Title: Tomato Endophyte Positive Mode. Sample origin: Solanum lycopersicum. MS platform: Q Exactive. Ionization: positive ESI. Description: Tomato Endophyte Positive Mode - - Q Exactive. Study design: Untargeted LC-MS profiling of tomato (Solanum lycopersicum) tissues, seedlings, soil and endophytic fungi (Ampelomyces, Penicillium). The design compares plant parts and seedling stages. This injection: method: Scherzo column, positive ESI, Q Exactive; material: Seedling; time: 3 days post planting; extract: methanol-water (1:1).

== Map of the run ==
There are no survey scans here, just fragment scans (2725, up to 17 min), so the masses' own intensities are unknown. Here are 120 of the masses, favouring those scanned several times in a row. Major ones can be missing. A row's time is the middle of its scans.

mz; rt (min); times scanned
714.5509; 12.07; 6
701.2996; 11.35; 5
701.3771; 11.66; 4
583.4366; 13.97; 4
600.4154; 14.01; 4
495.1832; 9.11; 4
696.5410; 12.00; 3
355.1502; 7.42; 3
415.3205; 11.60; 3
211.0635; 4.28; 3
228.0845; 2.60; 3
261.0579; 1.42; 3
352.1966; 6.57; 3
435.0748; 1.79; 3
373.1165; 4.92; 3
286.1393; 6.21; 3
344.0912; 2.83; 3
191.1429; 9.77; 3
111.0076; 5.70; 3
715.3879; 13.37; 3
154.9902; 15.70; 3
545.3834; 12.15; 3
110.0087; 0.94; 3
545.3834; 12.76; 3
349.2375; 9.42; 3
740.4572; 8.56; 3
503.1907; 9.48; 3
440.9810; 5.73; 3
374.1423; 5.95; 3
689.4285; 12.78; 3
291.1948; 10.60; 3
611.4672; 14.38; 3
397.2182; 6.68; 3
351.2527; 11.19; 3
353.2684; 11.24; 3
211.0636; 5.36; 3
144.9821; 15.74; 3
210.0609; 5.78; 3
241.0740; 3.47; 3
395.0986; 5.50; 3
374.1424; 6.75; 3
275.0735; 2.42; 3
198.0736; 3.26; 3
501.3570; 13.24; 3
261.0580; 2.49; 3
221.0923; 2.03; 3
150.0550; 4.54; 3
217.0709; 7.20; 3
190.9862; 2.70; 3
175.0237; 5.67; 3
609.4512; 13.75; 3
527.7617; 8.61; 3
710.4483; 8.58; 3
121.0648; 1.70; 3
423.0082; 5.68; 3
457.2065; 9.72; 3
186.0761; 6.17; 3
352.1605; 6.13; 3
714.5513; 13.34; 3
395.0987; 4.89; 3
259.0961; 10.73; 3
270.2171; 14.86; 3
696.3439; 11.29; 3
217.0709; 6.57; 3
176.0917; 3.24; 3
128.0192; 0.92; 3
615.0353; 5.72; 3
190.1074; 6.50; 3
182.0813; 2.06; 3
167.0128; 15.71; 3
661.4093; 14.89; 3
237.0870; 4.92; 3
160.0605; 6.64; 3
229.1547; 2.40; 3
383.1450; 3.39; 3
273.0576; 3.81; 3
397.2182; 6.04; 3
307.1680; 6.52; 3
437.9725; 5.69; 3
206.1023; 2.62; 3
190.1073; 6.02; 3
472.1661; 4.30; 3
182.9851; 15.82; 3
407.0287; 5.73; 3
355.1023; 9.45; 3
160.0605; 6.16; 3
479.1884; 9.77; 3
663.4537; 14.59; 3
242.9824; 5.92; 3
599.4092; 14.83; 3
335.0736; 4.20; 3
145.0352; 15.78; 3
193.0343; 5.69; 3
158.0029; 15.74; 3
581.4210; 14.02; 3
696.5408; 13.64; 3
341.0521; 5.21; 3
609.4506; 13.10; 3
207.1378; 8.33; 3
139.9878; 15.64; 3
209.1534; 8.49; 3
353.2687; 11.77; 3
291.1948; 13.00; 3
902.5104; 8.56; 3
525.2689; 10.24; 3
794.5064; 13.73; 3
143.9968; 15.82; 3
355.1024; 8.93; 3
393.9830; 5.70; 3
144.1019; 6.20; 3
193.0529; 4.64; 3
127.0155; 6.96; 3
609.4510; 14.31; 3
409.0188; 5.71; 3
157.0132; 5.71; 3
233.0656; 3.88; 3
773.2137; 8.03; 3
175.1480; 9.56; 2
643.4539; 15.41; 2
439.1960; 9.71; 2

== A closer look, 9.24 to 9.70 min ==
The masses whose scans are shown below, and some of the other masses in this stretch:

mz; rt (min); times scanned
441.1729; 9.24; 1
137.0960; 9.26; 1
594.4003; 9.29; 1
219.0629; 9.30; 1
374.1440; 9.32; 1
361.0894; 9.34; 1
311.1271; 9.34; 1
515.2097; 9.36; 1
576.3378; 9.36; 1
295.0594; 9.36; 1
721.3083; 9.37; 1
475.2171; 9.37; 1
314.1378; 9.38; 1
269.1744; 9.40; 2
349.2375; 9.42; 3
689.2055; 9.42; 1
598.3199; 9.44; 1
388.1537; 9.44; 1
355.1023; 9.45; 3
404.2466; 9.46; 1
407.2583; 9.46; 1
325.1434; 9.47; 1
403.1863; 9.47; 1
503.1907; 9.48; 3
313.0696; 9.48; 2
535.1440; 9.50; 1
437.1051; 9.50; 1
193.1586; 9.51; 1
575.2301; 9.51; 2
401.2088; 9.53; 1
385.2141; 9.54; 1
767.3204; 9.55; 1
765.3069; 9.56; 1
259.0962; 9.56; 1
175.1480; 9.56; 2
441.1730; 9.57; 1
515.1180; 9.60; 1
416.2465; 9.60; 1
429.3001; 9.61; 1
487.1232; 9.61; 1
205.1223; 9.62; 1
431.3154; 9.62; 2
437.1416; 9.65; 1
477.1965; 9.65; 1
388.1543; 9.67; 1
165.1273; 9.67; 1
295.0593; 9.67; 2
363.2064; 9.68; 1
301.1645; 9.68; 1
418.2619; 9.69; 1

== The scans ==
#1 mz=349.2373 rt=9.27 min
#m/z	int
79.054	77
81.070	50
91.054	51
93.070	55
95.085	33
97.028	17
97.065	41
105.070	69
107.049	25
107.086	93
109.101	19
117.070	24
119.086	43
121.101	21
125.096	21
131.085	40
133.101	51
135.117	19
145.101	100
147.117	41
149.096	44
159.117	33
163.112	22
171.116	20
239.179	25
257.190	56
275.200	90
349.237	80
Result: Tentatively the lipid MG 18:4;O (C21H34O5, [M+H-H2O]+). (p = 0.57).
Peaks:
- m/z 349.237 C21H33O4+ (precursor)
- m/z 275.200 C18H27O2+ (C3H6O2 lost)
- m/z 257.190 C18H25O+ (C3H8O3 lost)
- m/z 239.179 C18H23+
- m/z 171.116 C13H15+ (C8H18O4 lost)
- m/z 163.112 C11H15O+ (C10H18O3 lost)
- m/z 159.117 C12H15+ (C9H18O4 lost)
- m/z 149.096 C10H13O+
- m/z 147.117 C11H15+
- m/z 145.101 C11H13+
- m/z 135.117 C10H15+
- m/z 133.101 C10H13+
- m/z 131.085 C10H11+
- m/z 125.096 C8H13O+
- m/z 121.101 C9H13+
- m/z 119.086 C9H11+
- m/z 117.070 C9H9+
- m/z 109.101 C8H13+
- m/z 107.086 C8H11+
- m/z 107.049 C7H7O+
- m/z 105.070 C8H9+
- m/z 97.065 C6H9O+
- m/z 97.028 C5H5O2+
- m/z 95.085 C7H11+
- m/z 93.070 C7H9+
- m/z 91.054 C7H7+
- m/z 81.070 C6H9+
- m/z 79.054 C6H7+

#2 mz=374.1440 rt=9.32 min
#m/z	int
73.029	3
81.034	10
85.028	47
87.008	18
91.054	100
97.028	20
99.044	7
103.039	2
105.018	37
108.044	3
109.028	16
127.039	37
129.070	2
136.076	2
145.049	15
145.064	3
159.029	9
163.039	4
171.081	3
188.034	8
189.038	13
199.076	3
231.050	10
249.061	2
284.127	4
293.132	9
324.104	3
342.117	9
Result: Tentatively O=C(O)CC(=O)OCC1OC(OCc2ccccc2)C(O)C(O)C1O or a related isomer (C16H20O9, [M+NH4]+). (p = 0.55). Class: Organooxygen compounds.
Peaks:
- m/z 342.117 C15H20NO8+ (CH4O lost)
- m/z 231.050 C9H11O7+ (C7H13NO2 lost)
- m/z 188.034 C10H6NO3+
- m/z 159.029 C6H7O5+
- m/z 145.049 C6H9O4+
- m/z 127.039 C6H7O3+
- m/z 109.028 C6H5O2+
- m/z 105.018 C3H5O4+
- m/z 99.044 C5H7O2+
- m/z 97.028 C5H5O2+
- m/z 91.054 C7H7+
- m/z 87.008 C3H3O3+
- m/z 85.028 C4H5O2+
- m/z 81.034 C5H5O+

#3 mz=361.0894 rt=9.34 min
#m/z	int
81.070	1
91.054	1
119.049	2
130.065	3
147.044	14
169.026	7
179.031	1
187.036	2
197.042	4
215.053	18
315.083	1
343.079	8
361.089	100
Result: Neutral formula C16H18O8 ([M+Na]+); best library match 1,3,4-trihydroxy-5-[(E)-3-(4-hydroxyphenyl)prop-2-enoyl]oxycyclohexane-1-carboxylic acid, SMILES O=C(C=Cc1ccc(O)cc1)OC1CC(O)(C(=O)O)CC(O)C1O. Belongs to Organic oxygen compounds > Organooxygen compounds.
Peaks:
- m/z 361.089 C16H18NaO8+ (precursor)
- m/z 343.079 C16H16NaO7+ (H2O lost)
- m/z 315.083 C15H16NaO6+ (CH2O2 lost)
- m/z 215.053 C7H12NaO6+ (C9H6O2 lost)
- m/z 197.042 C7H10NaO5+ (C9H8O3 lost)
- m/z 187.036 C9H8NaO3+ (C7H10O5 lost)
- m/z 179.031 C7H8NaO4+ (C9H10O4 lost)
- m/z 169.026 C9H6NaO2+ (C7H12O6 lost)
- m/z 147.044 C9H7O2+ coumaroyl acylium
- m/z 119.049 C8H7O+
- m/z 91.054 C7H7+ benzyl/tropylium

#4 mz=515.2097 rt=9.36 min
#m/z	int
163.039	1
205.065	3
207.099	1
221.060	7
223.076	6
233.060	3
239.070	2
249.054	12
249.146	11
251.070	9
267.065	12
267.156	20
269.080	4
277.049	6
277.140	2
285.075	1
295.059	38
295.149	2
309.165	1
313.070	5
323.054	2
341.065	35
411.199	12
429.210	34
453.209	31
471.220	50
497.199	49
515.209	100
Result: Likely formula C22H36O12 ([M+Na]+, ion C22H36NaO12+). (p = 0.95).
Peaks:
- m/z 515.209 C22H36NaO12+ (precursor)
- m/z 497.199 C22H34NaO11+ (H2O lost)
- m/z 471.220 C21H36NaO10+ (CO2 lost)
- m/z 453.209 C21H34NaO9+ (CH2O3 lost)
- m/z 429.210 C19H34NaO9+ (C3H2O3 lost)
- m/z 411.199 C19H32NaO8+ (C3H4O4 lost)
- m/z 277.049 C17H9O4+
- m/z 269.080 C16H13O4+
- m/z 267.156 C13H24NaO4+
- m/z 267.065 C16H11O4+
- m/z 251.070 C16H11O3+
- m/z 249.146 C13H22NaO3+
- m/z 249.054 C16H9O3+
- m/z 233.060 C16H9O2+
- m/z 223.076 C15H11O2+
- m/z 221.060 C15H9O2+
- m/z 205.065 C15H9O+

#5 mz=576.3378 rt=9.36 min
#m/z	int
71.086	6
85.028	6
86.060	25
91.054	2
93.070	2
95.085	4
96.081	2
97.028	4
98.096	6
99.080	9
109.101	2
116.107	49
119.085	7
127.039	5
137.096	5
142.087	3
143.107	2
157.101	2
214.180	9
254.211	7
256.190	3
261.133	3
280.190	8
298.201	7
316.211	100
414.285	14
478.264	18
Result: Ion formula probably C28H50NO11+. (p = 0.81).
Peaks:
- m/z 478.264 C22H40NO10+ (C6H10O lost)
- m/z 414.285 C22H40NO6+ (C6H10O5 lost)
- m/z 316.211 C16H30NO5+
- m/z 298.201 C16H28NO4+
- m/z 280.190 C16H26NO3+
- m/z 254.211 C15H28NO2+
- m/z 214.180 C12H24NO2+
- m/z 137.096 C9H13O+
- m/z 127.039 C6H7O3+
- m/z 119.085 C9H11+
- m/z 116.107 C6H14NO+
- m/z 99.080 C6H11O+
- m/z 98.096 C6H12N+
- m/z 86.060 C4H8NO+
- m/z 85.028 C4H5O2+
- m/z 71.086 C5H11+

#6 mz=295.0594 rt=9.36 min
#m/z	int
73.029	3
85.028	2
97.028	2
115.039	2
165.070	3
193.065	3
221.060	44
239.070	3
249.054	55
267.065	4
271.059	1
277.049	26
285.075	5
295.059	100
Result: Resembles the [M+H]+ spectrum of Fluostatin C (CC12OC1C(O)c1c(cc(O)c3c1C(=O)c1cccc(O)c1-3)C2=O, m/z 325.0707); the precursor differs by -CH2O. (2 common, 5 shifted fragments) Ion C17H11O5+, neutral C17H10O5. Treat the relationship as a lead only.
Peaks:
- m/z 295.059 C17H11O5+ (precursor)
- m/z 277.049 C17H9O4+ (H2O lost)
- m/z 267.065 C16H11O4+ (CO lost)
- m/z 249.054 C16H9O3+ (CH2O2 lost)
- m/z 221.060 C15H9O2+ (C2H2O3 lost)
- m/z 193.065 C14H9O+ (C3H2O4 lost)

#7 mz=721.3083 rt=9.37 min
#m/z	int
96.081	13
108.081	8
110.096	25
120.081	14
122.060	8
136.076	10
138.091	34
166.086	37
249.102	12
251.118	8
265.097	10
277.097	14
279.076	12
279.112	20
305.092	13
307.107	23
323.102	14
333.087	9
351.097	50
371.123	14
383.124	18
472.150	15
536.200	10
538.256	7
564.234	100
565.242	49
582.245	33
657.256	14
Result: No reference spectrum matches. No confident formula. Fragments with one fitting formula: 138.091 C8H12NO+, 136.076 C8H10NO+, 120.081 C8H10N+, 110.096 C7H12N+, 108.081 C7H10N+, 96.081 C6H10N+.

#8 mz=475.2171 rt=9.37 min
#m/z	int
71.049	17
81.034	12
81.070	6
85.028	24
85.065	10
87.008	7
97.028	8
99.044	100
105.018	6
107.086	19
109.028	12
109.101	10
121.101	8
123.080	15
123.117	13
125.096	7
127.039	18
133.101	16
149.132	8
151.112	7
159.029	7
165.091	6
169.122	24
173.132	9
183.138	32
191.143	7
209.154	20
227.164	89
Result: Likely formula C22H34O11 ([M+H]+, ion C22H35O11+). (p = 0.82).
Peaks:
- m/z 227.164 C13H23O3+
- m/z 209.154 C13H21O2+
- m/z 191.143 C13H19O+
- m/z 183.138 C11H19O2+
- m/z 173.132 C13H17+
- m/z 169.122 C10H17O2+
- m/z 165.091 C10H13O2+
- m/z 159.029 C6H7O5+
- m/z 151.112 C10H15O+
- m/z 149.132 C11H17+
- m/z 133.101 C10H13+
- m/z 127.039 C6H7O3+
- m/z 125.096 C8H13O+
- m/z 123.117 C9H15+
- m/z 123.080 C8H11O+
- m/z 121.101 C9H13+
- m/z 109.101 C8H13+
- m/z 109.028 C6H5O2+
- m/z 107.086 C8H11+
- m/z 105.018 C3H5O4+
- m/z 99.044 C5H7O2+
- m/z 97.028 C5H5O2+
- m/z 87.008 C3H3O3+
- m/z 85.065 C5H9O+
- m/z 85.028 C4H5O2+
- m/z 81.070 C6H9+
- m/z 81.034 C5H5O+
- m/z 71.049 C4H7O+

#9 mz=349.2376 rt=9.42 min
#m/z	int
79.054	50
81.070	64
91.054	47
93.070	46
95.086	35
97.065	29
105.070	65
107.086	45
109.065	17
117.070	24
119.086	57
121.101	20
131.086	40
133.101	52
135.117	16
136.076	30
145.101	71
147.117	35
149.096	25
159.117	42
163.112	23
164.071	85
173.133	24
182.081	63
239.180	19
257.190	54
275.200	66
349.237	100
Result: Composition C21H33O4+; not identified further. (p = 1.00).
Peaks:
- m/z 349.237 C21H33O4+ (precursor)
- m/z 275.200 C18H27O2+ (C3H6O2 lost)
- m/z 257.190 C18H25O+ (C3H8O3 lost)
- m/z 239.180 C18H23+
- m/z 173.133 C13H17+ (C8H16O4 lost)
- m/z 163.112 C11H15O+ (C10H18O3 lost)
- m/z 159.117 C12H15+ (C9H18O4 lost)
- m/z 149.096 C10H13O+
- m/z 147.117 C11H15+
- m/z 145.101 C11H13+
- m/z 135.117 C10H15+
- m/z 133.101 C10H13+
- m/z 131.086 C10H11+
- m/z 121.101 C9H13+
- m/z 119.086 C9H11+
- m/z 117.070 C9H9+
- m/z 109.065 C7H9O+
- m/z 107.086 C8H11+
- m/z 105.070 C8H9+
- m/z 97.065 C6H9O+
- m/z 95.086 C7H11+
- m/z 93.070 C7H9+
- m/z 91.054 C7H7+
- m/z 81.070 C6H9+
- m/z 79.054 C6H7+

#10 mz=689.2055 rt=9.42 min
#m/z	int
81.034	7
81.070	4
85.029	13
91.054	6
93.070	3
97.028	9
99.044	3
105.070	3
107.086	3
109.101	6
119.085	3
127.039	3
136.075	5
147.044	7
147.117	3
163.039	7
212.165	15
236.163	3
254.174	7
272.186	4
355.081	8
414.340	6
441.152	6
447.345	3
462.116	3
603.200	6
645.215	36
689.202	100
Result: Likely formula C31H38O16 ([M+Na]+, ion C31H38NaO16+). A better scan would help confirm this. (p = 0.87).
Peaks:
- m/z 689.202 C31H38NaO16+ (precursor)
- m/z 645.215 C30H38NaO14+ (CO2 lost)
- m/z 441.152 C22H26NaO8+
- m/z 355.081 C19H15O7+
- m/z 163.039 C9H7O3+
- m/z 147.117 C11H15+
- m/z 147.044 C9H7O2+
- m/z 127.039 C6H7O3+
- m/z 119.085 C9H11+
- m/z 109.101 C8H13+
- m/z 107.086 C8H11+
- m/z 105.070 C8H9+
- m/z 99.044 C5H7O2+
- m/z 97.028 C5H5O2+
- m/z 93.070 C7H9+
- m/z 91.054 C7H7+
- m/z 85.029 C4H5O2+
- m/z 81.070 C6H9+
- m/z 81.034 C5H5O+

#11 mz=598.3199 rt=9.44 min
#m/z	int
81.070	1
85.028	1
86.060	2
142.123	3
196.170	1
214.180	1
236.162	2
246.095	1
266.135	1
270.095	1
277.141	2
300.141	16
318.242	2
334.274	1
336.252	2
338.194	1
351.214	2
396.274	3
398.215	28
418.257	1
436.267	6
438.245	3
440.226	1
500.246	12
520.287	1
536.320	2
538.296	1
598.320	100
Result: Ion formula probably C28H49NNaO11+. This ion alone may not settle the call. (p = 0.73).
Peaks:
- m/z 598.320 C28H49NNaO11+ (precursor)
- m/z 536.320 C27H47NNaO8+ (CH2O3 lost)
- m/z 500.246 C22H39NNaO10+ (C6H10O lost)
- m/z 438.245 C21H37NNaO7+ (C7H12O4 lost)
- m/z 436.267 C22H39NNaO6+ (C6H10O5 lost)
- m/z 398.215 C18H33NNaO7+
- m/z 396.274 C22H38NO5+
- m/z 351.214 C18H32NaO5+
- m/z 334.274 C21H36NO2+
- m/z 300.141 C12H23NNaO6+
- m/z 277.141 C14H22NaO4+
- m/z 236.162 C12H23NNaO2+
- m/z 142.123 C8H16NO+
- m/z 86.060 C4H8NO+

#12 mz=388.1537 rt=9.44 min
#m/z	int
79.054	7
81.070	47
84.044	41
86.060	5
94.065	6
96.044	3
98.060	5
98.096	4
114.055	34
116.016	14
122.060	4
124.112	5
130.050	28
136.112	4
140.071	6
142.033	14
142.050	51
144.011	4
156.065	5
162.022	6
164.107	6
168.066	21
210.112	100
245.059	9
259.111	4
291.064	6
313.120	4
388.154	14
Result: Likely formula C16H25N3O6S ([M+H]+, ion C16H26N3O6S+). (p = 0.93). Class: Carboxylic acids and derivatives.
Peaks:
- m/z 388.154 C16H26N3O6S+ (precursor)
- m/z 313.120 C14H21N2O4S+ (C2H5NO2 lost)
- m/z 291.064 C10H15N2O6S+ (C6H11N lost)
- m/z 259.111 C11H19N2O3S+ (C5H7NO3 lost)
- m/z 245.059 C9H13N2O4S+ (C7H13NO2 lost)
- m/z 210.112 C11H16NO3+ (C5H10N2O3S lost)
- m/z 168.066 C8H10NO3+
- m/z 164.107 C10H14NO+
- m/z 162.022 C5H8NO3S+
- m/z 156.065 C7H10NO3+
- m/z 144.011 C5H6NO2S+
- m/z 142.050 C6H8NO3+
- m/z 142.033 C6H8NOS+
- m/z 140.071 C7H10NO2+
- m/z 136.112 C9H14N+
- m/z 130.050 C5H8NO3+
- m/z 124.112 C8H14N+
- m/z 122.060 C7H8NO+
- m/z 116.016 C4H6NOS+
- m/z 114.055 C5H8NO2+
- m/z 98.060 C5H8NO+
- m/z 94.065 C6H8N+
- m/z 86.060 C4H8NO+
- m/z 84.044 C4H6NO+
- m/z 81.070 C6H9+
- m/z 79.054 C6H7+

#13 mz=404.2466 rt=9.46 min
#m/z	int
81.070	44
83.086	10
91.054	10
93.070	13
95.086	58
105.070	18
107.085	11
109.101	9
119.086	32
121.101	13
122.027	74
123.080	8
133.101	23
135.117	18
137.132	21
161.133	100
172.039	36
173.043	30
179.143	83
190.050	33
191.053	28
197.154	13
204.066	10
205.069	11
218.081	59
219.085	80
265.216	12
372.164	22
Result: Likely formula C20H37NO5S ([M+H]+, ion C20H38NO5S+). (p = 0.87).
Peaks:
- m/z 265.216 C17H29O2+ (C3H9NO3S lost)
- m/z 219.085 C13H15OS+
- m/z 205.069 C12H13OS+
- m/z 197.154 C12H21O2+
- m/z 191.053 C11H11OS+
- m/z 179.143 C12H19O+
- m/z 173.043 C11H9S+
- m/z 161.133 C12H17+
- m/z 137.132 C10H17+
- m/z 135.117 C10H15+
- m/z 133.101 C10H13+
- m/z 123.080 C8H11O+
- m/z 122.027 C3H8NO2S+
- m/z 121.101 C9H13+
- m/z 119.086 C9H11+
- m/z 109.101 C8H13+
- m/z 107.085 C8H11+
- m/z 105.070 C8H9+
- m/z 95.086 C7H11+
- m/z 93.070 C7H9+
- m/z 91.054 C7H7+
- m/z 83.086 C6H11+
- m/z 81.070 C6H9+

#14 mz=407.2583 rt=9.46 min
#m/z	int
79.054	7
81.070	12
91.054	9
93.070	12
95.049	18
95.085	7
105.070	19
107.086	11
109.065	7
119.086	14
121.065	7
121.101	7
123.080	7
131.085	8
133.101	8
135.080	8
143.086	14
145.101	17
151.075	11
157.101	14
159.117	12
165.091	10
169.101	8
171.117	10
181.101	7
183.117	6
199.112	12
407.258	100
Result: Ion formula probably C27H35O3+. (p = 0.84).
Peaks:
- m/z 407.258 C27H35O3+ (precursor)
- m/z 199.112 C14H15O+
- m/z 183.117 C14H15+
- m/z 181.101 C14H13+
- m/z 171.117 C13H15+
- m/z 169.101 C13H13+
- m/z 165.091 C10H13O2+
- m/z 159.117 C12H15+
- m/z 157.101 C12H13+
- m/z 151.075 C9H11O2+
- m/z 145.101 C11H13+
- m/z 143.086 C11H11+
- m/z 135.080 C9H11O+
- m/z 133.101 C10H13+
- m/z 131.085 C10H11+
- m/z 123.080 C8H11O+
- m/z 121.101 C9H13+
- m/z 121.065 C8H9O+
- m/z 119.086 C9H11+
- m/z 109.065 C7H9O+
- m/z 107.086 C8H11+
- m/z 105.070 C8H9+
- m/z 95.085 C7H11+
- m/z 95.049 C6H7O+
- m/z 93.070 C7H9+
- m/z 91.054 C7H7+
- m/z 81.070 C6H9+
- m/z 79.054 C6H7+

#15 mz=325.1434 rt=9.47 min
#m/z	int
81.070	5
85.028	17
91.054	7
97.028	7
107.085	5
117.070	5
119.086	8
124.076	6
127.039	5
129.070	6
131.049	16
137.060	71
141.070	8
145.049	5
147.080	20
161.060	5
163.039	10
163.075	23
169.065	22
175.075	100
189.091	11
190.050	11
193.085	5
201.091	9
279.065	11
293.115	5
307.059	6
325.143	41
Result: Composition C20H21O4+; not identified further. (p = 0.99).
Chance of each structure for C20H22O5 [M+H-H2O]+:
- 0.05 COc1cc(C=CCOCC=Cc2ccc(O)c(OC)c2)ccc1O
- 0.05 COc1cc(C2CCc3cc(C=CCO)cc(OC)c3O2)ccc1O
- 0.90 none of these
Peaks:
- m/z 325.143 C20H21O4+ (precursor)
- m/z 201.091 C13H13O2+ (C7H8O2 lost)
- m/z 189.091 C12H13O2+ (C8H8O2 lost)
- m/z 175.075 C11H11O2+ (C9H10O2 lost)
- m/z 169.065 C12H9O+ (C8H12O3 lost)
- m/z 163.075 C10H11O2+ (C10H10O2 lost)
- m/z 163.039 C9H7O3+ (C11H14O lost)
- m/z 161.060 C10H9O2+ (C10H12O2 lost)
- m/z 147.080 C10H11O+ (C10H10O3 lost)
- m/z 145.049 C6H9O4+ (C14H12 lost)
- m/z 141.070 C11H9+ (C9H12O4 lost)
- m/z 137.060 C8H9O2+ (C12H12O2 lost)
- m/z 131.049 C9H7O+ (C11H14O3 lost)
- m/z 129.070 C10H9+ (C10H12O4 lost)
- m/z 127.039 C6H7O3+ (C14H14O lost)
- m/z 119.086 C9H11+
- m/z 117.070 C9H9+
- m/z 107.085 C8H11+
- m/z 97.028 C5H5O2+
- m/z 91.054 C7H7+
- m/z 85.028 C4H5O2+
- m/z 81.070 C6H9+

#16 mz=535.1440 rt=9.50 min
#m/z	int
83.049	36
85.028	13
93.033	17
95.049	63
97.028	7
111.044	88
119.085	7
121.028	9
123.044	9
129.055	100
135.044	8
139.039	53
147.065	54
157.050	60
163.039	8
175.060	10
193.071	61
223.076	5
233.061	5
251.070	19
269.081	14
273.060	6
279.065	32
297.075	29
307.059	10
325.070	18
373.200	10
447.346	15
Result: Likely formula C25H26O13 ([M+H]+, ion C25H27O13+). (p = 0.98).
Peaks:
- m/z 325.070 C18H13O6+
- m/z 307.059 C18H11O5+
- m/z 297.075 C17H13O5+
- m/z 279.065 C17H11O4+
- m/z 273.060 C11H13O8+
- m/z 269.081 C16H13O4+
- m/z 251.070 C16H11O3+
- m/z 233.061 C16H9O2+
- m/z 223.076 C15H11O2+
- m/z 193.071 C7H13O6+
- m/z 175.060 C7H11O5+
- m/z 163.039 C9H7O3+
- m/z 157.050 C7H9O4+
- m/z 147.065 C6H11O4+
- m/z 139.039 C7H7O3+
- m/z 135.044 C8H7O2+
- m/z 129.055 C6H9O3+
- m/z 123.044 C7H7O2+
- m/z 121.028 C7H5O2+
- m/z 119.085 C9H11+
- m/z 111.044 C6H7O2+
- m/z 97.028 C5H5O2+
- m/z 95.049 C6H7O+
- m/z 93.033 C6H5O+
- m/z 85.028 C4H5O2+
- m/z 83.049 C5H7O+

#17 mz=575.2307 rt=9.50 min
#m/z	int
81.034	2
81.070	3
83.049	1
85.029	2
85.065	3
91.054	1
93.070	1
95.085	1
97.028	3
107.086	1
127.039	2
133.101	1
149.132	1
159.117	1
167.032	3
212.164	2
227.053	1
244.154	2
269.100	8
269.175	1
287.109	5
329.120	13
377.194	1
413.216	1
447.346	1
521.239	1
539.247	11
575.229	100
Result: Likely formula C24H40O14 ([M+Na]+, ion C24H40NaO14+). (p = 0.89).
Chance of each structure for C24H40O14 [M+Na]+:
- 0.11 CCC(C)C(=O)OC1C(O)C(CO)OC(OC2(CO)OC(CO)C(O)C2OC(=O)CC(C)C)C1OC(C)=O
- 0.08 CC(=O)OC1C(OC2(CO)OC(CO)C(O)C2OC(=O)CC(C)C)OC(CO)C(OC(=O)CC(C)C)C1O
- 0.81 none of these
Peaks:
- m/z 575.229 C24H40NaO14+ (precursor)
- m/z 329.120 C13H22NaO8+
- m/z 287.109 C11H20NaO7+
- m/z 269.175 C15H25O4+
- m/z 269.100 C11H18NaO6+
- m/z 227.053 C8H12NaO6+
- m/z 167.032 C6H8NaO4+
- m/z 159.117 C12H15+
- m/z 149.132 C11H17+
- m/z 133.101 C10H13+
- m/z 127.039 C6H7O3+
- m/z 107.086 C8H11+
- m/z 97.028 C5H5O2+
- m/z 95.085 C7H11+
- m/z 93.070 C7H9+
- m/z 91.054 C7H7+
- m/z 85.065 C5H9O+
- m/z 85.029 C4H5O2+
- m/z 83.049 C5H7O+
- m/z 81.070 C6H9+
- m/z 81.034 C5H5O+

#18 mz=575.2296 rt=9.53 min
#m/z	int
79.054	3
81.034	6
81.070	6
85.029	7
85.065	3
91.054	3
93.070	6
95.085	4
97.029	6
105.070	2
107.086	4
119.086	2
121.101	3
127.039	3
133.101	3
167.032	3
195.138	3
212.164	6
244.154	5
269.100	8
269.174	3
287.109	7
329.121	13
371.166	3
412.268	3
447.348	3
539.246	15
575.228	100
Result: Ion formula probably C24H40NaO14+. (p = 0.89).
Peaks:
- m/z 575.228 C24H40NaO14+ (precursor)
- m/z 371.166 C16H28NaO8+
- m/z 329.121 C13H22NaO8+
- m/z 287.109 C11H20NaO7+
- m/z 269.174 C15H25O4+
- m/z 269.100 C11H18NaO6+
- m/z 195.138 C12H19O2+
- m/z 167.032 C6H8NaO4+
- m/z 133.101 C10H13+
- m/z 127.039 C6H7O3+
- m/z 121.101 C9H13+
- m/z 119.086 C9H11+
- m/z 107.086 C8H11+
- m/z 105.070 C8H9+
- m/z 97.029 C5H5O2+
- m/z 95.085 C7H11+
- m/z 93.070 C7H9+
- m/z 91.054 C7H7+
- m/z 85.065 C5H9O+
- m/z 85.029 C4H5O2+
- m/z 81.070 C6H9+
- m/z 81.034 C5H5O+
- m/z 79.054 C6H7+

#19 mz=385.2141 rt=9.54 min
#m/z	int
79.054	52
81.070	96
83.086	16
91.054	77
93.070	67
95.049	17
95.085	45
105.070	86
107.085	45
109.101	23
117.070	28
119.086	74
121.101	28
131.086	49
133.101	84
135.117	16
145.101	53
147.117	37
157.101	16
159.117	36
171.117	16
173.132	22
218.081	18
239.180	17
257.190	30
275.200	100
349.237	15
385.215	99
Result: Ion C22H34KO3+; neutral C22H34O3, RDBE 6; structure open.
Peaks:
- m/z 385.215 C22H34KO3+ (precursor)
- m/z 275.200 C18H27O2+ (C4H7KO lost)
- m/z 257.190 C18H25O+ (C4H9KO2 lost)
- m/z 239.180 C18H23+
- m/z 173.132 C13H17+
- m/z 171.117 C13H15+
- m/z 159.117 C12H15+
- m/z 157.101 C12H13+
- m/z 147.117 C11H15+
- m/z 145.101 C11H13+
- m/z 135.117 C10H15+
- m/z 133.101 C10H13+
- m/z 131.086 C10H11+
- m/z 121.101 C9H13+
- m/z 119.086 C9H11+
- m/z 117.070 C9H9+
- m/z 109.101 C8H13+
- m/z 107.085 C8H11+
- m/z 105.070 C8H9+
- m/z 95.085 C7H11+
- m/z 95.049 C6H7O+
- m/z 93.070 C7H9+
- m/z 91.054 C7H7+
- m/z 83.086 C6H11+
- m/z 81.070 C6H9+
- m/z 79.054 C6H7+

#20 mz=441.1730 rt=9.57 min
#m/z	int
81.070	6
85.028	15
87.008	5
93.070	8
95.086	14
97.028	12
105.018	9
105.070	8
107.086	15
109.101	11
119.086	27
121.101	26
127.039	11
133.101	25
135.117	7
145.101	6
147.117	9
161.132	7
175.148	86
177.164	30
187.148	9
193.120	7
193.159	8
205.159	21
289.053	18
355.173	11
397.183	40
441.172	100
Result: Likely formula C19H30O10 ([M+Na]+, ion C19H30NaO10+). A better scan would help confirm this. (p = 0.88).
Chance of each structure for C19H30O10 [M+Na]+:
- 0.10 CC(C)C1=CC(OC2OC(COC(=O)CC(=O)O)C(O)C(O)C2O)C(C)(O)CC1
- 0.90 none of these
Peaks:
- m/z 441.172 C19H30NaO10+ (precursor)
- m/z 397.183 C18H30NaO8+ (CO2 lost)
- m/z 355.173 C16H28NaO7+ (C3H2O3 lost)
- m/z 289.053 C9H14NaO9+ (C10H16O lost)
- m/z 205.159 C14H21O+
- m/z 193.159 C13H21O+
- m/z 193.120 C10H18NaO2+
- m/z 187.148 C14H19+
- m/z 177.164 C13H21+
- m/z 175.148 C13H19+
- m/z 161.132 C12H17+
- m/z 147.117 C11H15+
- m/z 145.101 C11H13+
- m/z 135.117 C10H15+
- m/z 133.101 C10H13+
- m/z 127.039 C6H7O3+
- m/z 121.101 C9H13+
- m/z 119.086 C9H11+
- m/z 109.101 C8H13+
- m/z 107.086 C8H11+
- m/z 105.070 C8H9+
- m/z 105.018 C3H5O4+
- m/z 97.028 C5H5O2+
- m/z 95.086 C7H11+
- m/z 93.070 C7H9+
- m/z 87.008 C3H3O3+
- m/z 85.028 C4H5O2+
- m/z 81.070 C6H9+

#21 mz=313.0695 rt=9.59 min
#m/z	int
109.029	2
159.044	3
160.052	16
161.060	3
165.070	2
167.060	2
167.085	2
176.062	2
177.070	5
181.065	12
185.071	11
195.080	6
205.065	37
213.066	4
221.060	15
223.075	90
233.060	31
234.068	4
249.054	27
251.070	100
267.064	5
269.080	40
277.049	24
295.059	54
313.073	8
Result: [M+H]+ of 4-(3,4-dihydroxyphenyl)-6,7-dihydroxynaphthalene-2-carboxylic acid (C17H12O6); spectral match. O=C(O)c1cc(-c2ccc(O)c(O)c2)c2cc(O)c(O)cc2c1. Compound class: Benzenoids / Naphthalenes.
Peaks:
- m/z 313.073 C17H13O6+ (precursor)
- m/z 295.059 C17H11O5+ (H2O lost)
- m/z 277.049 C17H9O4+ (2 H2O lost)
- m/z 269.080 C16H13O4+ (CO2 lost)
- m/z 267.064 C16H11O4+ (CH2O2 lost)
- m/z 251.070 C16H11O3+ (CH2O3 lost)
- m/z 249.054 C16H9O3+ (CH2O2 + H2O lost)
- m/z 233.060 C16H9O2+ (CH4O4 lost)
- m/z 223.075 C15H11O2+ (C2H2O4 lost)
- m/z 221.060 C15H9O2+ (C2H4O4 lost)
- m/z 205.065 C15H9O+ (C2H4O5 lost)
- m/z 195.080 C14H11O+ (C3H2O5 lost)
- m/z 181.065 C13H9O+ (C4H4O5 lost)
- m/z 177.070 C14H9+ (C3H4O6 lost)
- m/z 167.085 C13H11+ (C4H2O6 lost)
- m/z 165.070 C13H9+ (C4H4O6 lost)
- m/z 161.060 C10H9O2+ (C7H4O4 lost)
- m/z 160.052 C10H8O2+•
- m/z 159.044 C10H7O2+ (C7H6O4 lost)

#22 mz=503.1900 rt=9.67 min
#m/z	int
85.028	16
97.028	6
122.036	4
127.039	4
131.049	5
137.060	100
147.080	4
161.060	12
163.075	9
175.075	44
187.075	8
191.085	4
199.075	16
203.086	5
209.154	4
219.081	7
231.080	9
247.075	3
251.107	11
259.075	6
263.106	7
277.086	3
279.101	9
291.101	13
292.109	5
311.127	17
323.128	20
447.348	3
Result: Composition C26H31O10+; not identified further. (p = 1.00).
Peaks:
- m/z 323.128 C20H19O4+ (C6H12O6 lost)
- m/z 311.127 C19H19O4+ (C7H12O6 lost)
- m/z 291.101 C19H15O3+
- m/z 279.101 C18H15O3+
- m/z 263.106 C18H15O2+
- m/z 259.075 C18H11O2+
- m/z 251.107 C17H15O2+
- m/z 231.080 C17H11O+
- m/z 219.081 C16H11O+
- m/z 209.154 C13H21O2+
- m/z 203.086 C16H11+
- m/z 199.075 C13H11O2+
- m/z 187.075 C12H11O2+
- m/z 175.075 C11H11O2+
- m/z 163.075 C10H11O2+
- m/z 161.060 C10H9O2+
- m/z 137.060 C8H9O2+
- m/z 131.049 C9H7O+
- m/z 97.028 C5H5O2+
- m/z 85.028 C4H5O2+

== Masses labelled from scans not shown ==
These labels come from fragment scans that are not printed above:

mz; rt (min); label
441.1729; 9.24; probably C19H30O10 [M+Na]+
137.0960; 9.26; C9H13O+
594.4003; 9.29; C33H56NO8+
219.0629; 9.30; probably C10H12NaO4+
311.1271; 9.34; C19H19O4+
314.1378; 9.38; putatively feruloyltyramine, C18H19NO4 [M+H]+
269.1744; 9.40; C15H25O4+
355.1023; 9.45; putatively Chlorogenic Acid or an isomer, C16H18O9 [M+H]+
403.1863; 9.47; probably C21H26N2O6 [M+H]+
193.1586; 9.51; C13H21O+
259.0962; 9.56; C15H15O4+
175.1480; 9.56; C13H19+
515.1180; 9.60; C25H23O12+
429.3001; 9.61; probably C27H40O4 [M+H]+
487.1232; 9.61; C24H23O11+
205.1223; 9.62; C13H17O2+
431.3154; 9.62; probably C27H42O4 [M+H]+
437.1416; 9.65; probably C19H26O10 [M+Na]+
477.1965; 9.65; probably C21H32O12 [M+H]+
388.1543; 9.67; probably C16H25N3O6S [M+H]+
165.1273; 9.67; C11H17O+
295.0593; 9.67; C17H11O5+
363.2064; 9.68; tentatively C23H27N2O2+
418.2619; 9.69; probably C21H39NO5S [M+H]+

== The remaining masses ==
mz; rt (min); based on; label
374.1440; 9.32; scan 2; tentatively O=C(O)CC(=O)OCC1OC(OCc2ccccc2)C(O)C(O)C1O or an isomer, C16H20O9 [M+NH4]+
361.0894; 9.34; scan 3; putatively 1,3,4-trihydroxy-5-[(E)-3-(4-hydroxyphenyl)prop-2-enoyl]oxycyclohexane-1-carboxylic acid, C16H18O8 [M+Na]+
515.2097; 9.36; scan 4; probably C22H36O12 [M+Na]+
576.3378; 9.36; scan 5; tentatively C28H50NO11+
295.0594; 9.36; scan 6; probably C17H10O5 [M+H]+
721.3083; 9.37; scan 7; no label
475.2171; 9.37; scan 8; probably C22H34O11 [M+H]+
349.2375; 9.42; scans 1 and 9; tentatively MG 18:4;O, C21H34O5 [M+H-H2O]+
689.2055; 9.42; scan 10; probably C31H38O16 [M+Na]+
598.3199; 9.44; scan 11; tentatively C28H49NNaO11+
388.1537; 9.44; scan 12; probably C16H25N3O6S [M+H]+
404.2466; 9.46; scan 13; probably C20H37NO5S [M+H]+
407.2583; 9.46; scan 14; tentatively C27H35O3+
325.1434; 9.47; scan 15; C20H21O4+
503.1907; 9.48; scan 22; C26H31O10+
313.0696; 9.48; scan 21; putatively 4-(3,4-dihydroxyphenyl)-6,7-dihydroxynaphthalene-2-carboxylic acid, C17H12O6 [M+H]+
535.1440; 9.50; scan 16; probably C25H26O13 [M+H]+
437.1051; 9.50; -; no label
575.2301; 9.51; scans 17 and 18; probably C24H40O14 [M+Na]+
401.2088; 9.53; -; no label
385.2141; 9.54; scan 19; C22H34KO3+
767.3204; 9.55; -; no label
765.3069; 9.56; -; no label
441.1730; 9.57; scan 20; probably C19H30O10 [M+Na]+
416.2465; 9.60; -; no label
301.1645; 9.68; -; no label